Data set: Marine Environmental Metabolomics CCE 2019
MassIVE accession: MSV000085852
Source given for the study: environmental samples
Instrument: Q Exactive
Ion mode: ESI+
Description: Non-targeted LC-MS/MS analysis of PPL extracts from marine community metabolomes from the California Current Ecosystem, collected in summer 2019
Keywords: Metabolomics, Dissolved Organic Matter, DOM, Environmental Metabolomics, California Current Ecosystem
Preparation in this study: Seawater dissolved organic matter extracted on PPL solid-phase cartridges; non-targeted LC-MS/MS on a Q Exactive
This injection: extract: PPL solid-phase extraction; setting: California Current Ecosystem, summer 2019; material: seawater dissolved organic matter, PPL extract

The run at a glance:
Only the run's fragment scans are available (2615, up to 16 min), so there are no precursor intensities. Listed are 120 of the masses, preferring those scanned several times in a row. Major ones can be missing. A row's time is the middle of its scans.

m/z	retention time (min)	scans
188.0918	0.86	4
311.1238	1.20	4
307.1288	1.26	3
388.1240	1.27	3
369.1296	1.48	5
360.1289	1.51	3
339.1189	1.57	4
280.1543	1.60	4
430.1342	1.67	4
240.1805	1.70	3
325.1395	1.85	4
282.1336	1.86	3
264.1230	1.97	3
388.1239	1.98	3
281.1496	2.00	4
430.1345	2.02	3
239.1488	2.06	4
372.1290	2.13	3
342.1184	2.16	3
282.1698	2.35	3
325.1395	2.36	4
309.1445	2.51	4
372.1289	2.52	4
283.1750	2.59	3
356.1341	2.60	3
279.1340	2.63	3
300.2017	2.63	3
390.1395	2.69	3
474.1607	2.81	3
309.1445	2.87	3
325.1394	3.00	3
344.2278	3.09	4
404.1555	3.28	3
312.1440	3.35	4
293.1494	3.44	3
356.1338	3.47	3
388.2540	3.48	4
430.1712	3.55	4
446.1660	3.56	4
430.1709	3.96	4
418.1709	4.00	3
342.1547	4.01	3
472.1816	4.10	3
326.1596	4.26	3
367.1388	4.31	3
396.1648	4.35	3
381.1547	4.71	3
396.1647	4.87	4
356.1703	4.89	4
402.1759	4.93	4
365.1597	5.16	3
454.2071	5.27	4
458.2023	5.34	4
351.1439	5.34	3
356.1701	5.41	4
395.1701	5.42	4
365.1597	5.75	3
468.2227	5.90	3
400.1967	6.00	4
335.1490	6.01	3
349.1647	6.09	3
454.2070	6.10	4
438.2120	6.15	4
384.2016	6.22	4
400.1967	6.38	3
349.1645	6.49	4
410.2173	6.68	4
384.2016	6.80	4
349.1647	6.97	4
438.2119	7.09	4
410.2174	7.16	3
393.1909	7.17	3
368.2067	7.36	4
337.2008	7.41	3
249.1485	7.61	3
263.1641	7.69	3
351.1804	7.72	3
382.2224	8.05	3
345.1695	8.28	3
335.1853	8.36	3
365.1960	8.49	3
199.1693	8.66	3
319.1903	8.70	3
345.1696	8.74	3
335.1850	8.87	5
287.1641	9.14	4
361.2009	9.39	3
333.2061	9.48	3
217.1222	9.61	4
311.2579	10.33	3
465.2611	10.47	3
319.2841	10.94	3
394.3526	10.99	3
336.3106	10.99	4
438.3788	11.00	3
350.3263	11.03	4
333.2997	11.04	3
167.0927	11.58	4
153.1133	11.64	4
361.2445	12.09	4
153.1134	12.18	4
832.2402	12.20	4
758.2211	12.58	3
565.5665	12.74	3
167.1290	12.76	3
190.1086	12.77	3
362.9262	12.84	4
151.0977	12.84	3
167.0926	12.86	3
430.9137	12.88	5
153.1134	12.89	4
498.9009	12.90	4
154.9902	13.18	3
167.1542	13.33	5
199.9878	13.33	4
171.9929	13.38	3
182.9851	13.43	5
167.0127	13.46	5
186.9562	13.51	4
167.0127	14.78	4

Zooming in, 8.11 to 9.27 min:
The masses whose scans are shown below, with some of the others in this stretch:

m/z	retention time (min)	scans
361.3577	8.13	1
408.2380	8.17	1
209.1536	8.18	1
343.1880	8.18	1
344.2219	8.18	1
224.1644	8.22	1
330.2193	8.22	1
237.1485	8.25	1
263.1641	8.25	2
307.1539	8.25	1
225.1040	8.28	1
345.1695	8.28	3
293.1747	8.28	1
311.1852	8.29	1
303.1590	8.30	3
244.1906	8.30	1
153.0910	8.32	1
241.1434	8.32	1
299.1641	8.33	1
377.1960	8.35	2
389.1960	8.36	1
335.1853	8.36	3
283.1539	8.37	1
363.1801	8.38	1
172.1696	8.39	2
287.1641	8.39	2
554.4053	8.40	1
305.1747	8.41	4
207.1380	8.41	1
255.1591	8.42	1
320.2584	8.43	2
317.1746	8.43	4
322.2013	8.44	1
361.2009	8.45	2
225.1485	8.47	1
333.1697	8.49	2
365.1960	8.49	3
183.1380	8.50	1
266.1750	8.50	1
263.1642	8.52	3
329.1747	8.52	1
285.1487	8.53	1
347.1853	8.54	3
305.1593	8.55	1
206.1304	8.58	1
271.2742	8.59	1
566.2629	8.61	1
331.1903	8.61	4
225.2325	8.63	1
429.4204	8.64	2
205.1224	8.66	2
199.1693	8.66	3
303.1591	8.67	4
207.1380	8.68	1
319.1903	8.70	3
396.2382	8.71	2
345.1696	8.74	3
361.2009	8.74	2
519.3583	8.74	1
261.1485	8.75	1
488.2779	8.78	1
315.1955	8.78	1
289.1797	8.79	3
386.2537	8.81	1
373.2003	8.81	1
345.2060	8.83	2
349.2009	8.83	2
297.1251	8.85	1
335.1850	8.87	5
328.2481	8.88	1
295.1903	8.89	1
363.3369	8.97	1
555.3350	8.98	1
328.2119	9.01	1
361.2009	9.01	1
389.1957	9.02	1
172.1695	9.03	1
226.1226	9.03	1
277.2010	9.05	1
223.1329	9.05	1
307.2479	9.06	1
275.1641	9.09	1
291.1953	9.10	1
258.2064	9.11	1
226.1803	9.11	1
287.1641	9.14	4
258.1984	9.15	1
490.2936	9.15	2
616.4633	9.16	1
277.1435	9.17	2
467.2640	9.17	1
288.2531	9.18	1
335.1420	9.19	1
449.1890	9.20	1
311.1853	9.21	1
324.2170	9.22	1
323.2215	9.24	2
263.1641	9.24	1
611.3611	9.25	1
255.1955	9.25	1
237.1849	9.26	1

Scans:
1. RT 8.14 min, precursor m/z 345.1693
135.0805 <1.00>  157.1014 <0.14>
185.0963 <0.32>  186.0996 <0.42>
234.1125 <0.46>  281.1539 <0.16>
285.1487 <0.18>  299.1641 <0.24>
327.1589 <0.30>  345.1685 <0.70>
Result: Ion formula C20H25O5+; adduct and structure open.
Assigned peaks:
135.0805 = C9H11O+
157.1014 = C12H13+ loss of C8H12O5
185.0963 = C13H13O+ loss of C7H12O4
281.1539 = C19H21O2+ loss of CH2O2 + H2O
285.1487 = C18H21O3+ loss of C2H4O2
299.1641 = C19H23O3+ loss of CH2O2
327.1589 = C20H23O4+ loss of H2O
345.1685 = C20H25O5+ (precursor)

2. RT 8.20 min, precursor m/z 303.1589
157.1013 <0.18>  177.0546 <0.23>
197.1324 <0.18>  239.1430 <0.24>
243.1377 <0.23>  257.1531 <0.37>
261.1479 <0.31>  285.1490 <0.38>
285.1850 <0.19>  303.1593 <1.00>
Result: Ion formula C18H23O4+; adduct and structure open.
Assigned peaks:
157.1013 = C12H13+ loss of C6H10O4
177.0546 = C10H9O3+ loss of C8H14O
197.1324 = C15H17+ loss of C3H6O4
239.1430 = C17H19O+ loss of CH2O2 + H2O
243.1377 = C16H19O2+ loss of C2H4O2
285.1490 = C18H21O3+ loss of H2O
303.1593 = C18H23O4+ (precursor)

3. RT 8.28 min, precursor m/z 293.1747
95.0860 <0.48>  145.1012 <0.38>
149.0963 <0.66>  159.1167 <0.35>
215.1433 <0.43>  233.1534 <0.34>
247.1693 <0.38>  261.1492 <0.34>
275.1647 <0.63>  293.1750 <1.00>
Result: Ion formula C17H25O4+; adduct and structure open.
Assigned peaks:
95.0860 = C7H11+ loss of C10H14O4
149.0963 = C10H13O+ loss of C7H12O3
159.1167 = C12H15+ loss of C5H10O4
215.1433 = C15H19O+ loss of C2H6O3
233.1534 = C15H21O2+ loss of C2H4O2
247.1693 = C16H23O2+ loss of CH2O2
261.1492 = C16H21O3+ loss of CH4O
275.1647 = C17H23O3+ loss of H2O
293.1750 = C17H25O4+ (precursor)

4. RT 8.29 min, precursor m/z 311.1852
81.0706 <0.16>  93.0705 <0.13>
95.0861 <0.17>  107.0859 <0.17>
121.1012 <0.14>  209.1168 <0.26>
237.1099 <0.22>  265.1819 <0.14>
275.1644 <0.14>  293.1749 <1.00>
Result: Ion formula C17H27O5+; adduct and structure open.
Assigned peaks:
81.0706 = C6H9+
93.0705 = C7H9+
95.0861 = C7H11+
107.0859 = C8H11+
121.1012 = C9H13+ loss of C8H14O5
209.1168 = C12H17O3+ loss of C5H10O2
275.1644 = C17H23O3+ loss of 2 H2O
293.1749 = C17H25O4+ loss of H2O

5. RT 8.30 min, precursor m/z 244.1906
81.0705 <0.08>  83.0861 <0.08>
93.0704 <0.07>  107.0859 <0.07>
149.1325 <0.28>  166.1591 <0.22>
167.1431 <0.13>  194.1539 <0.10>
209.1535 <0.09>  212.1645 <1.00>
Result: Ion formula C13H26NO3+; adduct and structure open. Class: Fatty Acyls.
Assigned peaks:
81.0705 = C6H9+ loss of C7H17NO3
83.0861 = C6H11+ loss of C7H15NO3
93.0704 = C7H9+
107.0859 = C8H11+
149.1325 = C11H17+
166.1591 = C11H20N+ loss of C2H6O3
167.1431 = C11H19O+ loss of C2H7NO2
194.1539 = C12H20NO+
209.1535 = C13H21O2+ loss of H2O + NH3
212.1645 = C12H22NO2+ loss of CH4O

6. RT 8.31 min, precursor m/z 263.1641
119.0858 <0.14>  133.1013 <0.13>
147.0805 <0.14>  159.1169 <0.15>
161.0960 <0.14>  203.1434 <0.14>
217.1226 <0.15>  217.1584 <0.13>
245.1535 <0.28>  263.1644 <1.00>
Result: Ion formula C16H23O3+; adduct and structure open.
Assigned peaks:
119.0858 = C9H11+ loss of C7H12O3
147.0805 = C10H11O+ loss of C6H12O2
159.1169 = C12H15+ loss of C4H8O3
161.0960 = C11H13O+ loss of C5H10O2
203.1434 = C14H19O+ loss of C2H4O2
217.1226 = C14H17O2+ loss of C2H6O
217.1584 = C15H21O+ loss of CH2O2
245.1535 = C16H21O2+ loss of H2O
263.1644 = C16H23O3+ (precursor)

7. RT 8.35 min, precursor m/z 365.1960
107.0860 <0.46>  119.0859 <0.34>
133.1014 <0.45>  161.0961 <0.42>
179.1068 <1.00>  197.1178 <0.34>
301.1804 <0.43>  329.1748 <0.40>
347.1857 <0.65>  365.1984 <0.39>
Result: Ion C20H29O6+, likely [M+H]+ of C20H28O6; structure open.
Assigned peaks:
107.0860 = C8H11+
119.0859 = C9H11+
161.0961 = C11H13O+
179.1068 = C11H15O2+ loss of C9H14O4
197.1178 = C11H17O3+ loss of C9H12O3
301.1804 = C19H25O3+ loss of CH2O2 + H2O
329.1748 = C20H25O4+ loss of 2 H2O
347.1857 = C20H27O5+ loss of H2O
365.1984 = C20H29O6+ (precursor)

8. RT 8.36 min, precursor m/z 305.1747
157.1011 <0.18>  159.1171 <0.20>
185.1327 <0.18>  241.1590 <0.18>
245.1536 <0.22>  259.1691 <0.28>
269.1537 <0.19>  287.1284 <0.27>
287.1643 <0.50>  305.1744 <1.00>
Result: Ion formula C18H25O4+; adduct and structure open.
Assigned peaks:
157.1011 = C12H13+ loss of C6H12O4
159.1171 = C12H15+ loss of C6H10O4
185.1327 = C14H17+ loss of C4H8O4
241.1590 = C17H21O+ loss of CH2O2 + H2O
245.1536 = C16H21O2+ loss of C2H4O2
259.1691 = C17H23O2+ loss of CH2O2
269.1537 = C18H21O2+ loss of 2 H2O
287.1643 = C18H23O3+ loss of H2O
305.1744 = C18H25O4+ (precursor)

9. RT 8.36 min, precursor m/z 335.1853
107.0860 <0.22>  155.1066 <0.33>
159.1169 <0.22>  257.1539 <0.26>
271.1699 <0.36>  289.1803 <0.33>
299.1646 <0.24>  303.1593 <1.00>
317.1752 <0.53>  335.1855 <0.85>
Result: Ion formula C19H27O5+; adduct and structure open.
Assigned peaks:
107.0860 = C8H11+
155.1066 = C9H15O2+ loss of C10H12O3
159.1169 = C12H15+ loss of C7H12O5
257.1539 = C17H21O2+ loss of C2H6O3
271.1699 = C18H23O2+ loss of CH2O2 + H2O
289.1803 = C18H25O3+ loss of CH2O2
299.1646 = C19H23O3+ loss of 2 H2O
303.1593 = C18H23O4+ loss of CH4O
317.1752 = C19H25O4+ loss of H2O
335.1855 = C19H27O5+ (precursor)

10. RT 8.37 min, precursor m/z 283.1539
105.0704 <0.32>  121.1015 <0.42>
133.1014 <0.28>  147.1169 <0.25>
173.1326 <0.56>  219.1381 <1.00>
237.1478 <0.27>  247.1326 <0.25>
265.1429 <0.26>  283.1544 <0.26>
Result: Ion formula C15H23O5+; adduct and structure open.
Assigned peaks:
105.0704 = C8H9+ loss of C7H14O5
121.1015 = C9H13+ loss of C6H10O5
147.1169 = C11H15+ loss of C4H8O5
173.1326 = C13H17+ loss of C2H6O5
219.1381 = C14H19O2+ loss of CH2O2 + H2O
247.1326 = C15H19O3+ loss of 2 H2O
283.1544 = C15H23O5+ (precursor)

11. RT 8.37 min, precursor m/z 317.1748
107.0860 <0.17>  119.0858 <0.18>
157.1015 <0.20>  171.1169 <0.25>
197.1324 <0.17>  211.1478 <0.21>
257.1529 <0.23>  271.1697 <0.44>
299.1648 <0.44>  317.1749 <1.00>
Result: Ion formula C19H25O4+; adduct and structure open.
Assigned peaks:
107.0860 = C8H11+
119.0858 = C9H11+ loss of C10H14O4
157.1015 = C12H13+ loss of C7H12O4
171.1169 = C13H15+ loss of C6H10O4
197.1324 = C15H17+ loss of C4H8O4
211.1478 = C16H19+ loss of C3H6O4
271.1697 = C18H23O2+ loss of CH2O2
299.1648 = C19H23O3+ loss of H2O
317.1749 = C19H25O4+ (precursor)

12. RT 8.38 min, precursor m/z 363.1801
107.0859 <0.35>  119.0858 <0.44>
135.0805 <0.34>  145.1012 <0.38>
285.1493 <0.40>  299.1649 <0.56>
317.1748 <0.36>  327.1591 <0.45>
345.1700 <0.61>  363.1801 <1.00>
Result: Ion C20H27O6+, likely [M+H]+ of C20H26O6; structure open.
Assigned peaks:
107.0859 = C8H11+
119.0858 = C9H11+
135.0805 = C9H11O+
285.1493 = C18H21O3+ loss of C2H6O3
299.1649 = C19H23O3+ loss of CH2O2 + H2O
317.1748 = C19H25O4+ loss of CH2O2
327.1591 = C20H23O4+ loss of 2 H2O
345.1700 = C20H25O5+ loss of H2O
363.1801 = C20H27O6+ (precursor)

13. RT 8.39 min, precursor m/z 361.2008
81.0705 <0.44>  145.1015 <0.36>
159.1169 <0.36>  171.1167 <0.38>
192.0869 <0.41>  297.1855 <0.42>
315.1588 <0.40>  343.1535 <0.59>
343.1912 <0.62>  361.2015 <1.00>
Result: Ion formula C21H29O5+; adduct and structure open.
Assigned peaks:
81.0705 = C6H9+
159.1169 = C12H15+
171.1167 = C13H15+ loss of C8H14O5
297.1855 = C20H25O2+ loss of CH2O2 + H2O
343.1912 = C21H27O4+ loss of H2O
361.2015 = C21H29O5+ (precursor)
Structure candidates for C21H28O5 [M+H]+, most likely first:
CC(C)C12CC1C1OC13C1(C)CCC4=C(COC4=O)C1COC3(C)C2O (0.04)
CC(C)C12OC1C1CC13C1(C)CCC4=C(COC4=O)C1COC3(C)C2O (0.04)
CC(C)C1C(O)C2OC23C2(C)CCC4=C(COC4=O)C2CC2OC23C1C (0.03)
something else (0.89)

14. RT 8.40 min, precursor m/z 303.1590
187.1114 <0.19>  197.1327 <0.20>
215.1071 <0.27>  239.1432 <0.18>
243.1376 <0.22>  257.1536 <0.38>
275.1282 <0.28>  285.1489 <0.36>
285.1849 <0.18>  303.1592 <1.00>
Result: Ion formula C18H23O4+; adduct and structure open.
Assigned peaks:
187.1114 = C13H15O+ loss of C5H8O3
197.1327 = C15H17+ loss of C3H6O4
215.1071 = C14H15O2+ loss of C4H8O2
239.1432 = C17H19O+ loss of CH2O2 + H2O
257.1536 = C17H21O2+ loss of CH2O2
275.1282 = C16H19O4+ loss of C2H4
285.1489 = C18H21O3+ loss of H2O
303.1592 = C18H23O4+ (precursor)

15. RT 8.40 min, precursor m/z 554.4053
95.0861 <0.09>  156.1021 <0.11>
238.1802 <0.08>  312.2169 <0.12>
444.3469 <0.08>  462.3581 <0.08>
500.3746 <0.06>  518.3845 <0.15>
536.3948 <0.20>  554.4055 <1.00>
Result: Ion C31H56NO7+, likely [M+H]+ of C31H55NO7; structure open.
Assigned peaks:
95.0861 = C7H11+
156.1021 = C8H14NO2+
238.1802 = C14H24NO2+
312.2169 = C17H30NO4+
444.3469 = C28H46NO3+
462.3581 = C28H48NO4+ loss of C3H8O3
500.3746 = C31H50NO4+ loss of 3 H2O
518.3845 = C31H52NO5+ loss of 2 H2O
536.3948 = C31H54NO6+ loss of H2O
554.4055 = C31H56NO7+ (precursor)

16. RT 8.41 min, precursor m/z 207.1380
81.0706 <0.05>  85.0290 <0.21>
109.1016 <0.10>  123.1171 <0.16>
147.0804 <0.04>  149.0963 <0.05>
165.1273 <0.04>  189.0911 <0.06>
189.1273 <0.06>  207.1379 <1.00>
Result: Ion formula C13H19O2+; adduct and structure open.
Assigned peaks:
81.0706 = C6H9+ loss of C7H10O2
85.0290 = C4H5O2+ loss of C9H14
109.1016 = C8H13+ loss of C5H6O2
123.1171 = C9H15+ loss of C4H4O2
147.0804 = C10H11O+ loss of C3H8O
149.0963 = C10H13O+ loss of C3H6O
165.1273 = C11H17O+ loss of C2H2O
189.1273 = C13H17O+ loss of H2O
207.1379 = C13H19O2+ (precursor)

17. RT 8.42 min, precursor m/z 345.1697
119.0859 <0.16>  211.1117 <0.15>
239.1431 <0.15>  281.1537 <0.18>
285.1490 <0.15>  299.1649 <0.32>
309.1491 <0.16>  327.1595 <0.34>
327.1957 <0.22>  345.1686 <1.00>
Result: Ion formula C20H25O5+; adduct and structure open.
Assigned peaks:
119.0859 = C9H11+
211.1117 = C15H15O+ loss of C5H10O4
239.1431 = C17H19O+ loss of C3H6O4
281.1537 = C19H21O2+ loss of CH2O2 + H2O
285.1490 = C18H21O3+ loss of C2H4O2
299.1649 = C19H23O3+ loss of CH2O2
309.1491 = C20H21O3+ loss of 2 H2O
327.1595 = C20H23O4+ loss of H2O
345.1686 = C20H25O5+ (precursor)

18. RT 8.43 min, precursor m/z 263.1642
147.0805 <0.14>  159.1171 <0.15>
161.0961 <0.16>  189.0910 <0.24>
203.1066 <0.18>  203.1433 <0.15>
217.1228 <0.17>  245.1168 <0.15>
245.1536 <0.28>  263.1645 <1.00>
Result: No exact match. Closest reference: artemisinin, CC1CCC2C(C)C(=O)OC3OC4(C)CCC1C32OO4 ([M+H-H2O]+ 265.1434), shifted by -1.9793 (+CH2 -O). Ion formula C16H23O3+. The link is tentative.
Assigned peaks:
147.0805 = C10H11O+ loss of C6H12O2
159.1171 = C12H15+ loss of C4H8O3
161.0961 = C11H13O+ loss of C5H10O2
189.0910 = C12H13O2+ loss of C4H10O
203.1433 = C14H19O+ loss of C2H4O2
245.1536 = C16H21O2+ loss of H2O
263.1645 = C16H23O3+ (precursor)

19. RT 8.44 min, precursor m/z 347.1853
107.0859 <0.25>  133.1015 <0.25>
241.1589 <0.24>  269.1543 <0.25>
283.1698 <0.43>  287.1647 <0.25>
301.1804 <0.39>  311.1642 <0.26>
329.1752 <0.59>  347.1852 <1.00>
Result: Ion formula C20H27O5+; adduct and structure open.
Assigned peaks:
107.0859 = C8H11+
241.1589 = C17H21O+ loss of C3H6O4
269.1543 = C18H21O2+ loss of C2H6O3
283.1698 = C19H23O2+ loss of CH2O2 + H2O
287.1647 = C18H23O3+ loss of C2H4O2
301.1804 = C19H25O3+ loss of CH2O2
311.1642 = C20H23O3+ loss of 2 H2O
329.1752 = C20H25O4+ loss of H2O
347.1852 = C20H27O5+ (precursor)

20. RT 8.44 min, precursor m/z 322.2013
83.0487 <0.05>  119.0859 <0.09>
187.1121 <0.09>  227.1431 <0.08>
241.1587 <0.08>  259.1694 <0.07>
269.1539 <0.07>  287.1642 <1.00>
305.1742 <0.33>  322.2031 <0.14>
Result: Ion C18H28NO4+, likely [M+NH4]+ of C18H24O4; structure open.
Assigned peaks:
83.0487 = C5H7O+
119.0859 = C9H11+
187.1121 = C13H15O+ loss of C5H13NO3
227.1431 = C16H19O+
241.1587 = C17H21O+
259.1694 = C17H23O2+ loss of CH5NO2
269.1539 = C18H21O2+ loss of 2 H2O + NH3
287.1642 = C18H23O3+ loss of H2O + NH3
322.2031 = C18H28NO4+ (precursor)
Structure candidates for C18H24O4 [M+NH4]+, most likely first:
CC1=CC(=O)C(C)(CCC(=O)O)C2C3CC4CC12CC4(C)O3 (0.14)
CC(C=CC1(O)C(C)=C(C2CC2)C(=O)CC1(C)C)=CC(=O)O (0.13)
C=CCC1=C(C)C(O)(C=CC(C)=CC(=O)O)C(C)(C)CC1=O (0.06)
CC12CCC34CC3(CC(=O)O)C(=O)CCC4C1(C)CCC2=O (0.06)
something else (0.61)

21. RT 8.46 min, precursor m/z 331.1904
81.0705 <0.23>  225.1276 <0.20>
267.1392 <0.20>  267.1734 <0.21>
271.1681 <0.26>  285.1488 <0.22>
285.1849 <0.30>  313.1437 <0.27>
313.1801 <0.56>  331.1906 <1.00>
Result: Ion formula C20H27O4+; adduct and structure open.
Assigned peaks:
81.0705 = C6H9+
225.1276 = C16H17O+ loss of C4H10O3
267.1392 = C18H19O2+
285.1488 = C18H21O3+ loss of C2H6O
285.1849 = C19H25O2+ loss of CH2O2
313.1801 = C20H25O3+ loss of H2O
331.1906 = C20H27O4+ (precursor)

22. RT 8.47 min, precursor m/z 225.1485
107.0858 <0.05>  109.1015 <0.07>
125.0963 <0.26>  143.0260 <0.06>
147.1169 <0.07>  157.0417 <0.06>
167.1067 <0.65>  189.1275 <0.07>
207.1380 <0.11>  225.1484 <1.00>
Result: Ion formula C13H21O3+; adduct and structure open.
Assigned peaks:
107.0858 = C8H11+ loss of C5H10O3
109.1015 = C8H13+ loss of C5H8O3
125.0963 = C8H13O+ loss of C5H8O2
147.1169 = C11H15+ loss of C2H6O3
167.1067 = C10H15O2+ loss of C3H6O
189.1275 = C13H17O+ loss of 2 H2O
207.1380 = C13H19O2+ loss of H2O
225.1484 = C13H21O3+ (precursor)

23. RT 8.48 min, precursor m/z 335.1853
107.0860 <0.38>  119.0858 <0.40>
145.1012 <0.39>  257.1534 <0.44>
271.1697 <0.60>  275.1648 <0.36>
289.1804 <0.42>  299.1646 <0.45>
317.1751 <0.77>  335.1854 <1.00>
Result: Ion formula C19H27O5+; adduct and structure open.
Assigned peaks:
107.0860 = C8H11+
119.0858 = C9H11+
257.1534 = C17H21O2+ loss of C2H6O3
271.1697 = C18H23O2+ loss of CH2O2 + H2O
275.1648 = C17H23O3+ loss of C2H4O2
289.1804 = C18H25O3+ loss of CH2O2
299.1646 = C19H23O3+ loss of 2 H2O
317.1751 = C19H25O4+ loss of H2O
335.1854 = C19H27O5+ (precursor)

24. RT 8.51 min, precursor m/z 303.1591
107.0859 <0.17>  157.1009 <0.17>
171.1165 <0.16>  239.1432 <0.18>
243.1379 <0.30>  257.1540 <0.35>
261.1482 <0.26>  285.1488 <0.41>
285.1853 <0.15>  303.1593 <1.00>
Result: Ion formula C18H23O4+; adduct and structure open.
Assigned peaks:
107.0859 = C8H11+ loss of C10H12O4
157.1009 = C12H13+ loss of C6H10O4
171.1165 = C13H15+ loss of C5H8O4
239.1432 = C17H19O+ loss of CH2O2 + H2O
243.1379 = C16H19O2+ loss of C2H4O2
257.1540 = C17H21O2+ loss of CH2O2
285.1488 = C18H21O3+ loss of H2O
303.1593 = C18H23O4+ (precursor)

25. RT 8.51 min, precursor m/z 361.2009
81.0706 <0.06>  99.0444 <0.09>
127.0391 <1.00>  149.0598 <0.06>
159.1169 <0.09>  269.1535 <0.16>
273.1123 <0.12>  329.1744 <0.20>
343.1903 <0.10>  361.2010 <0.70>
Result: Ion formula C21H29O5+; adduct and structure open.
Assigned peaks:
81.0706 = C6H9+
99.0444 = C5H7O2+
127.0391 = C6H7O3+
149.0598 = C9H9O2+
159.1169 = C12H15+
269.1535 = C18H21O2+ loss of C3H8O3
273.1123 = C16H17O4+ loss of C5H12O
343.1903 = C21H27O4+ loss of H2O
361.2010 = C21H29O5+ (precursor)

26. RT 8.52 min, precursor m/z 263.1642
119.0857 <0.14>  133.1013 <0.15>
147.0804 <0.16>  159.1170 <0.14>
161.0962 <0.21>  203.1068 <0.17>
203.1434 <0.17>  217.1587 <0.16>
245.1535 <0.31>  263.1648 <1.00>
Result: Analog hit: artemisinin | CC1CCC2C(C)C(=O)OC3OC4(C)CCC1C32OO4 | [M+H-H2O]+ | delta -1.9793 | +CH2 -O. Ion formula C16H23O3+. The formula is firmer than the structure.
Assigned peaks:
119.0857 = C9H11+ loss of C7H12O3
147.0804 = C10H11O+ loss of C6H12O2
159.1170 = C12H15+ loss of C4H8O3
161.0962 = C11H13O+ loss of C5H10O2
203.1434 = C14H19O+ loss of C2H4O2
217.1587 = C15H21O+ loss of CH2O2
245.1535 = C16H21O2+ loss of H2O
263.1648 = C16H23O3+ (precursor)

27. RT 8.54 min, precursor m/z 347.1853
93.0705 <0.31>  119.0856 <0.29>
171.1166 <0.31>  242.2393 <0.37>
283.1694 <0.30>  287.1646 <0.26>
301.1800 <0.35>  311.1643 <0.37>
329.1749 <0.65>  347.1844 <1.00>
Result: Ion formula C20H27O5+; adduct and structure open.
Assigned peaks:
93.0705 = C7H9+
119.0856 = C9H11+
171.1166 = C13H15+ loss of C7H12O5
283.1694 = C19H23O2+ loss of CH2O2 + H2O
287.1646 = C18H23O3+ loss of C2H4O2
301.1800 = C19H25O3+ loss of CH2O2
311.1643 = C20H23O3+ loss of 2 H2O
329.1749 = C20H25O4+ loss of H2O
347.1844 = C20H27O5+ (precursor)

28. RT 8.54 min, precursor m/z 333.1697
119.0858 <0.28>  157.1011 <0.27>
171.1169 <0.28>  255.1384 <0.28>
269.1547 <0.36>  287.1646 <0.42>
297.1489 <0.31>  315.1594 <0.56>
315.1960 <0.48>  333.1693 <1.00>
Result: Ion formula C19H25O5+; adduct and structure open.
Assigned peaks:
119.0858 = C9H11+
157.1011 = C12H13+ loss of C7H12O5
171.1169 = C13H15+ loss of C6H10O5
255.1384 = C17H19O2+ loss of C2H6O3
269.1547 = C18H21O2+ loss of CH2O2 + H2O
287.1646 = C18H23O3+ loss of CH2O2
297.1489 = C19H21O3+ loss of 2 H2O
315.1594 = C19H23O4+ loss of H2O
333.1693 = C19H25O5+ (precursor)

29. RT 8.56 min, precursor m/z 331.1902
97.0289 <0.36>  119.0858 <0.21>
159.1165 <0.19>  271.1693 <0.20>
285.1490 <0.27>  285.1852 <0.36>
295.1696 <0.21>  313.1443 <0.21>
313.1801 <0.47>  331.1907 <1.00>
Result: Ion formula C20H27O4+; adduct and structure open.
Assigned peaks:
97.0289 = C5H5O2+
119.0858 = C9H11+
159.1165 = C12H15+ loss of C8H12O4
271.1693 = C18H23O2+ loss of C2H4O2
285.1490 = C18H21O3+ loss of C2H6O
285.1852 = C19H25O2+ loss of CH2O2
295.1696 = C20H23O2+ loss of 2 H2O
313.1801 = C20H25O3+ loss of H2O
331.1907 = C20H27O4+ (precursor)

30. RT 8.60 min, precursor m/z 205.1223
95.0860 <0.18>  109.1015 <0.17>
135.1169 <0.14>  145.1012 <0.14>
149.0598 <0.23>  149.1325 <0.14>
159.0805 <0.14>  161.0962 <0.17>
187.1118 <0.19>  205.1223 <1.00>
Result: Ion formula C13H17O2+; adduct and structure open.
Assigned peaks:
95.0860 = C7H11+ loss of C6H6O2
109.1015 = C8H13+ loss of C5H4O2
135.1169 = C10H15+ loss of C3H2O2
149.0598 = C9H9O2+ loss of C4H8
149.1325 = C11H17+ loss of C2O2
159.0805 = C11H11O+ loss of C2H6O
161.0962 = C11H13O+ loss of C2H4O
187.1118 = C13H15O+ loss of H2O
205.1223 = C13H17O2+ (precursor)

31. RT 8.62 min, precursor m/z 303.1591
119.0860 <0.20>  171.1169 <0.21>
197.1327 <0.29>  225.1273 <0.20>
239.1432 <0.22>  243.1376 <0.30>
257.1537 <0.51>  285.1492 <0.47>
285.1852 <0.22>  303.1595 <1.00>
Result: Ion formula C18H23O4+; adduct and structure open.
Assigned peaks:
119.0860 = C9H11+ loss of C9H12O4
171.1169 = C13H15+ loss of C5H8O4
197.1327 = C15H17+ loss of C3H6O4
225.1273 = C16H17O+ loss of C2H6O3
239.1432 = C17H19O+ loss of CH2O2 + H2O
257.1537 = C17H21O2+ loss of CH2O2
285.1492 = C18H21O3+ loss of H2O
303.1595 = C18H23O4+ (precursor)

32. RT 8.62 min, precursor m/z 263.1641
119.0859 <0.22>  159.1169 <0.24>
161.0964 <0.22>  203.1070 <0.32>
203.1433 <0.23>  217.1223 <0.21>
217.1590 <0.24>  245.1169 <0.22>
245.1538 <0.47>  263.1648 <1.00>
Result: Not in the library, but it fragments like Damsin (C=C1C(=O)OC2C1CCC(C)C1CCC(=O)C12C) offset by +14.0157 = +CH2. That gives C16H22O3 ([M+H]+). Likely change: one more CH2 (methylated form or homolog). The link is tentative.
Assigned peaks:
119.0859 = C9H11+ loss of C7H12O3
159.1169 = C12H15+ loss of C4H8O3
161.0964 = C11H13O+ loss of C5H10O2
203.1070 = C13H15O2+ loss of C3H8O
203.1433 = C14H19O+ loss of C2H4O2
217.1590 = C15H21O+ loss of CH2O2
245.1538 = C16H21O2+ loss of H2O
263.1648 = C16H23O3+ (precursor)

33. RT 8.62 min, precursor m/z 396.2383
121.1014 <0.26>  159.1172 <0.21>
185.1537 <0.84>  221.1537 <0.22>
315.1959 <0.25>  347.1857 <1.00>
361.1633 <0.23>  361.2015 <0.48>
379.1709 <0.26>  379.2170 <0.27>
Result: Ion C21H34NO6+, likely [M+NH4]+ of C21H30O6; structure open.
Assigned peaks:
121.1014 = C9H13+
159.1172 = C12H15+
185.1537 = C11H21O2+
221.1537 = C14H21O2+ loss of C7H13NO4
315.1959 = C20H27O3+
347.1857 = C20H27O5+
361.2015 = C21H29O5+ loss of H2O + NH3

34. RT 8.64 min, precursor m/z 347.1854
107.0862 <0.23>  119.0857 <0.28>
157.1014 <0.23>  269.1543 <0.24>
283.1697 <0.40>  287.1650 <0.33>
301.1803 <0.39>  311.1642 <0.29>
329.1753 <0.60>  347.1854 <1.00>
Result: Ion formula C20H27O5+; adduct and structure open.
Assigned peaks:
107.0862 = C8H11+
119.0857 = C9H11+
157.1014 = C12H13+ loss of C8H14O5
269.1543 = C18H21O2+ loss of C2H6O3
283.1697 = C19H23O2+ loss of CH2O2 + H2O
287.1650 = C18H23O3+ loss of C2H4O2
301.1803 = C19H25O3+ loss of CH2O2
311.1642 = C20H23O3+ loss of 2 H2O
329.1753 = C20H25O4+ loss of H2O
347.1854 = C20H27O5+ (precursor)

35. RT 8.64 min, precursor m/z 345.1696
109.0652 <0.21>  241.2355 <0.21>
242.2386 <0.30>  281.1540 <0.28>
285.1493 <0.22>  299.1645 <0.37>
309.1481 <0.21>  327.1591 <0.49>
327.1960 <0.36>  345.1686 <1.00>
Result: Ion formula C20H25O5+; adduct and structure open.
Assigned peaks:
109.0652 = C7H9O+
281.1540 = C19H21O2+ loss of CH2O2 + H2O
285.1493 = C18H21O3+ loss of C2H4O2
299.1645 = C19H23O3+ loss of CH2O2
327.1591 = C20H23O4+ loss of H2O
345.1686 = C20H25O5+ (precursor)

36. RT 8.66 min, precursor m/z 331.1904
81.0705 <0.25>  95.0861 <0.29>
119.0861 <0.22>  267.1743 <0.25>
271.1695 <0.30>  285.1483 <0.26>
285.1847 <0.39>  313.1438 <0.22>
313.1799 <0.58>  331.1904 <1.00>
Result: Ion formula C20H27O4+; adduct and structure open.
Assigned peaks:
81.0705 = C6H9+
95.0861 = C7H11+
119.0861 = C9H11+
267.1743 = C19H23O+ loss of CH2O2 + H2O
271.1695 = C18H23O2+ loss of C2H4O2
285.1483 = C18H21O3+ loss of C2H6O
285.1847 = C19H25O2+ loss of CH2O2
313.1799 = C20H25O3+ loss of H2O
331.1904 = C20H27O4+ (precursor)

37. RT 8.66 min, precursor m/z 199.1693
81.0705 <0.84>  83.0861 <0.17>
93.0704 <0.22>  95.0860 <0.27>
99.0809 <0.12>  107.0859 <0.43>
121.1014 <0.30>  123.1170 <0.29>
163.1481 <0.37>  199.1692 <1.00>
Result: Ion formula C12H23O2+; adduct and structure open.
Assigned peaks:
81.0705 = C6H9+ loss of C6H14O2
83.0861 = C6H11+ loss of C6H12O2
93.0704 = C7H9+
95.0860 = C7H11+ loss of C5H12O2
99.0809 = C6H11O+ loss of C6H12O
107.0859 = C8H11+
121.1014 = C9H13+
123.1170 = C9H15+ loss of C3H8O2
163.1481 = C12H19+ loss of 2 H2O
199.1692 = C12H23O2+ (precursor)

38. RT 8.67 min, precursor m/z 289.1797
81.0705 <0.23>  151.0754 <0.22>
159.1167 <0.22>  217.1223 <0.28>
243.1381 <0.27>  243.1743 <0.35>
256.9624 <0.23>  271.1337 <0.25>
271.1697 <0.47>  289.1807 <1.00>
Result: Ion formula C18H25O3+; adduct and structure open.
Assigned peaks:
81.0705 = C6H9+
151.0754 = C9H11O2+ loss of C9H14O
159.1167 = C12H15+ loss of C6H10O3
217.1223 = C14H17O2+ loss of C4H8O
243.1381 = C16H19O2+ loss of C2H6O
243.1743 = C17H23O+ loss of CH2O2
271.1697 = C18H23O2+ loss of H2O
289.1807 = C18H25O3+ (precursor)
Structure candidates for C18H24O3 [M+H]+, most likely first:
CC1CCC2C3=C1C(=O)OC3C1(C)CC(O)C=C1CC2C (0.14)
something else (0.86)

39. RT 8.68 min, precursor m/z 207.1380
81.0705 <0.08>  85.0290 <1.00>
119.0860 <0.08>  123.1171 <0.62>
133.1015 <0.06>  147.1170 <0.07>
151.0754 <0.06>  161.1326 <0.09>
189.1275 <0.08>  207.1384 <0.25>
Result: Ion formula C13H19O2+; adduct and structure open.
Assigned peaks:
81.0705 = C6H9+ loss of C7H10O2
85.0290 = C4H5O2+ loss of C9H14
119.0860 = C9H11+ loss of C4H8O2
123.1171 = C9H15+ loss of C4H4O2
147.1170 = C11H15+ loss of C2H4O2
151.0754 = C9H11O2+ loss of C4H8
161.1326 = C12H17+ loss of CH2O2
189.1275 = C13H17O+ loss of H2O
207.1384 = C13H19O2+ (precursor)

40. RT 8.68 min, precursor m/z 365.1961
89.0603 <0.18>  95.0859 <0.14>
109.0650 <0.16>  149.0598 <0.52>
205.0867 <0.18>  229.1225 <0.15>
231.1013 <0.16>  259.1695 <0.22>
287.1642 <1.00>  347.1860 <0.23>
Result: Ion formula C20H29O6+; adduct and structure open.
Assigned peaks:
89.0603 = C4H9O2+
95.0859 = C7H11+
109.0650 = C7H9O+
149.0598 = C9H9O2+
205.0867 = C12H13O3+ loss of C8H16O3
229.1225 = C15H17O2+ loss of C5H12O4
231.1013 = C14H15O3+ loss of C6H14O3
259.1695 = C17H23O2+ loss of C3H6O4
287.1642 = C18H23O3+ loss of C2H6O3
347.1860 = C20H27O5+ loss of H2O

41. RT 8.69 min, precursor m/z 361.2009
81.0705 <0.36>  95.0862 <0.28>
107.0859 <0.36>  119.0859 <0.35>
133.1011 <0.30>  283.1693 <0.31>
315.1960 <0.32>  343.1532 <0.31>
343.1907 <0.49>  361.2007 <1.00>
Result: Comes out with scan 33, and together they fit one molecule, C21H30O6, as [M+NH4]+ there and [M+H-H2O]+ here. That would make the ion C21H29O5+.
Assigned peaks:
81.0705 = C6H9+
95.0862 = C7H11+
107.0859 = C8H11+
119.0859 = C9H11+
283.1693 = C19H23O2+ loss of C2H6O3
315.1960 = C20H27O3+ loss of CH2O2
343.1907 = C21H27O4+ loss of H2O
361.2007 = C21H29O5+ (precursor)

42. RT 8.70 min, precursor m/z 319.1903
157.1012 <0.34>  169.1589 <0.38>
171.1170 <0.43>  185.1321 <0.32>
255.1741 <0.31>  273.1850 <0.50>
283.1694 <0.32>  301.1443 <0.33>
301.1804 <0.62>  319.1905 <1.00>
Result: Ion formula C19H27O4+; adduct and structure open.
Assigned peaks:
157.1012 = C12H13+ loss of C7H14O4
169.1589 = C11H21O+ loss of C8H6O3
171.1170 = C13H15+ loss of C6H12O4
185.1321 = C14H17+ loss of C5H10O4
255.1741 = C18H23O+ loss of CH2O2 + H2O
273.1850 = C18H25O2+ loss of CH2O2
283.1694 = C19H23O2+ loss of 2 H2O
301.1804 = C19H25O3+ loss of H2O
319.1905 = C19H27O4+ (precursor)

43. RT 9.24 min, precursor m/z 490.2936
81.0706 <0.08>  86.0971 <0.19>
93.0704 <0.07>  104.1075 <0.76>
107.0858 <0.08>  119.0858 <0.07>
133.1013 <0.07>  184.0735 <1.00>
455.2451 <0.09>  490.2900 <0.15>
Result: Level 3: LPC 16:3 | C24H44NO7P | [M+H]+.
Assigned peaks:
81.0706 = C6H9+
86.0971 = C5H12N+
93.0704 = C7H9+
104.1075 = C5H14NO+
107.0858 = C8H11+
119.0858 = C9H11+
184.0735 = C5H15NO4P+
490.2900 = C24H45NO7P+ (precursor)

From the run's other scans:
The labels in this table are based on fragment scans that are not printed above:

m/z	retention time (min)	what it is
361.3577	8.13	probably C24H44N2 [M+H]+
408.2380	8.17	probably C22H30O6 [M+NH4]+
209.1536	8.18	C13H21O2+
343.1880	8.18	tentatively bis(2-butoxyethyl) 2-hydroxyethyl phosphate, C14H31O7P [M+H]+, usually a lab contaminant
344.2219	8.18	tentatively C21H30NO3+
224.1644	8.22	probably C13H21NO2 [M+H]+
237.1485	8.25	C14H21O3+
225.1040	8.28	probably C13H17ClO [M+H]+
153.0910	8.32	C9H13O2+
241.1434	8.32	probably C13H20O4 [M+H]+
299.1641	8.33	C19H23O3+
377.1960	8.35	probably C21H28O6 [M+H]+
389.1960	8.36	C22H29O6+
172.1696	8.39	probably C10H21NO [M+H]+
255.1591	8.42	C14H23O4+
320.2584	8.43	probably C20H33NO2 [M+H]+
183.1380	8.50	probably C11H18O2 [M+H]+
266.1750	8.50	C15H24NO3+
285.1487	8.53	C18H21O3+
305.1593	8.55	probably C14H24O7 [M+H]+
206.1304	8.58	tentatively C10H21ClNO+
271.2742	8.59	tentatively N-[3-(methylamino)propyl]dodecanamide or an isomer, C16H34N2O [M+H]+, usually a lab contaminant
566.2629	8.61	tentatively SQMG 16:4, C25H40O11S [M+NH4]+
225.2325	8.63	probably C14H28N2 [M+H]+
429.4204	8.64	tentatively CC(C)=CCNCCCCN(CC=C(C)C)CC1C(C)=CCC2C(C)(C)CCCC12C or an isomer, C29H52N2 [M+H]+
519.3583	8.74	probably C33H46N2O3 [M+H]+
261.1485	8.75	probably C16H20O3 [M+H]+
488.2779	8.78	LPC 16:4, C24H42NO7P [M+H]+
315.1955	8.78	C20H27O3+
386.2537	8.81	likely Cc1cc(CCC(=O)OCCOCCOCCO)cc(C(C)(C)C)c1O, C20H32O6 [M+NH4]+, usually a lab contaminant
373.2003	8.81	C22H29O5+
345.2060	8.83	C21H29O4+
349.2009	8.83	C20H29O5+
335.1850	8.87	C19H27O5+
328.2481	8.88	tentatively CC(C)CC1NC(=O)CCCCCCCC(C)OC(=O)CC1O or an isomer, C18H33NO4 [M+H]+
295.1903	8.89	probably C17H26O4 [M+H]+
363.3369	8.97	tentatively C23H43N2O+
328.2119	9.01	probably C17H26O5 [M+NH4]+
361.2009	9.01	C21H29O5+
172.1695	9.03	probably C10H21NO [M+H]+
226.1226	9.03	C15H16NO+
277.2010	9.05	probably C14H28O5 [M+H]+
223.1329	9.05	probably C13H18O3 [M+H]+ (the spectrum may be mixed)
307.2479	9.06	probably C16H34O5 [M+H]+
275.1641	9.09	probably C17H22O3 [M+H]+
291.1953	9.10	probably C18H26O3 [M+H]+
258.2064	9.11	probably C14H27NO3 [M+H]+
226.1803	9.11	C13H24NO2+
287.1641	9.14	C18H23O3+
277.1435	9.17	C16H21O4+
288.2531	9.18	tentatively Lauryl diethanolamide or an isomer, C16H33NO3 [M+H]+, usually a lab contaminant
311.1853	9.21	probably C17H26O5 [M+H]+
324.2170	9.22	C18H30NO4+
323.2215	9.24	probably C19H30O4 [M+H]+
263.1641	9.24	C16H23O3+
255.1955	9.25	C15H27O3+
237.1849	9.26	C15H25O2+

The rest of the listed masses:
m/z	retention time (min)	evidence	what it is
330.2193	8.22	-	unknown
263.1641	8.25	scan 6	C16H23O3+
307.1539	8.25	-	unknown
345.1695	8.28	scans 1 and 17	C20H25O5+
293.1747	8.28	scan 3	C17H25O4+
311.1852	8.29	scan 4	C17H27O5+
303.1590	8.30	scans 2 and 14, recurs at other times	C18H23O4+ (perhaps background, or a peak's tail)
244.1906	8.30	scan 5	C13H26NO3+
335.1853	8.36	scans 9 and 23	C19H27O5+
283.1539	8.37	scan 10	C15H23O5+
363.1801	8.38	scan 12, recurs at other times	probably C20H26O6 [M+H]+ (perhaps background, or a peak's tail)
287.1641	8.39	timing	probably [M+H-H2O]+ of the molecule that gives 322.2013 (C18H24O4)
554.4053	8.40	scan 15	probably C31H55NO7 [M+H]+
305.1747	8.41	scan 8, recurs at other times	C18H25O4+ (perhaps background, or a peak's tail)
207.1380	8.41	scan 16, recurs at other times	C13H19O2+ (perhaps background, or a peak's tail)
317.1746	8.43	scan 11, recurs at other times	C19H25O4+ (perhaps background, or a peak's tail)
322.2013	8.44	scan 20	probably C18H24O4 [M+NH4]+
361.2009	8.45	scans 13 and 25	C21H29O5+
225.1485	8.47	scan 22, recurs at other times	C13H21O3+ (perhaps background, or a peak's tail)
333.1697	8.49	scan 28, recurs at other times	C19H25O5+ (perhaps background, or a peak's tail)
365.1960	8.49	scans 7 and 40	probably C20H28O6 [M+H]+
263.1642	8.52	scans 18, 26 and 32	probably C16H22O3 [M+H]+
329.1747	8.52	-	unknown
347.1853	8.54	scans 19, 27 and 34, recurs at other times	C20H27O5+ (perhaps background, or a peak's tail)
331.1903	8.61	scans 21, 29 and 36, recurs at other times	C20H27O4+ (perhaps background, or a peak's tail)
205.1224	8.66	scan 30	C13H17O2+
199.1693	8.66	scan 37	C12H23O2+
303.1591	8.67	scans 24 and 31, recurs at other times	C18H23O4+ (perhaps background, or a peak's tail)
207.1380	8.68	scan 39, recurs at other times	C13H19O2+ (perhaps background, or a peak's tail)
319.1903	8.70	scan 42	C19H27O4+
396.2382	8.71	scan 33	probably C21H30O6 [M+NH4]+
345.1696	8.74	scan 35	C20H25O5+
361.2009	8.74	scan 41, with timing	probably [M+H-H2O]+ of the molecule that gives 396.2382 (C21H30O6)
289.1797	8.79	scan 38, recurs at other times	C18H25O3+ (perhaps background, or a peak's tail)
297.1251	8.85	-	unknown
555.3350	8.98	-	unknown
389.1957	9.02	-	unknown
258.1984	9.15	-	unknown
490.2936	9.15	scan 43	LPC 16:3, C24H44NO7P [M+H]+
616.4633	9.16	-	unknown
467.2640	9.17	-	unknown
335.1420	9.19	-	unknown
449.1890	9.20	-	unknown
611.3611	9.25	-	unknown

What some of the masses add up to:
- At 8.44 min, 2 masses probably come from one molecule, C18H24O4: 322.2013 [M+NH4]+ and 287.1641 [M+H-H2O]+.
- At 8.71 min, 2 masses probably come from one molecule, C21H30O6: 396.2382 [M+NH4]+ and 361.2009 [M+H-H2O]+.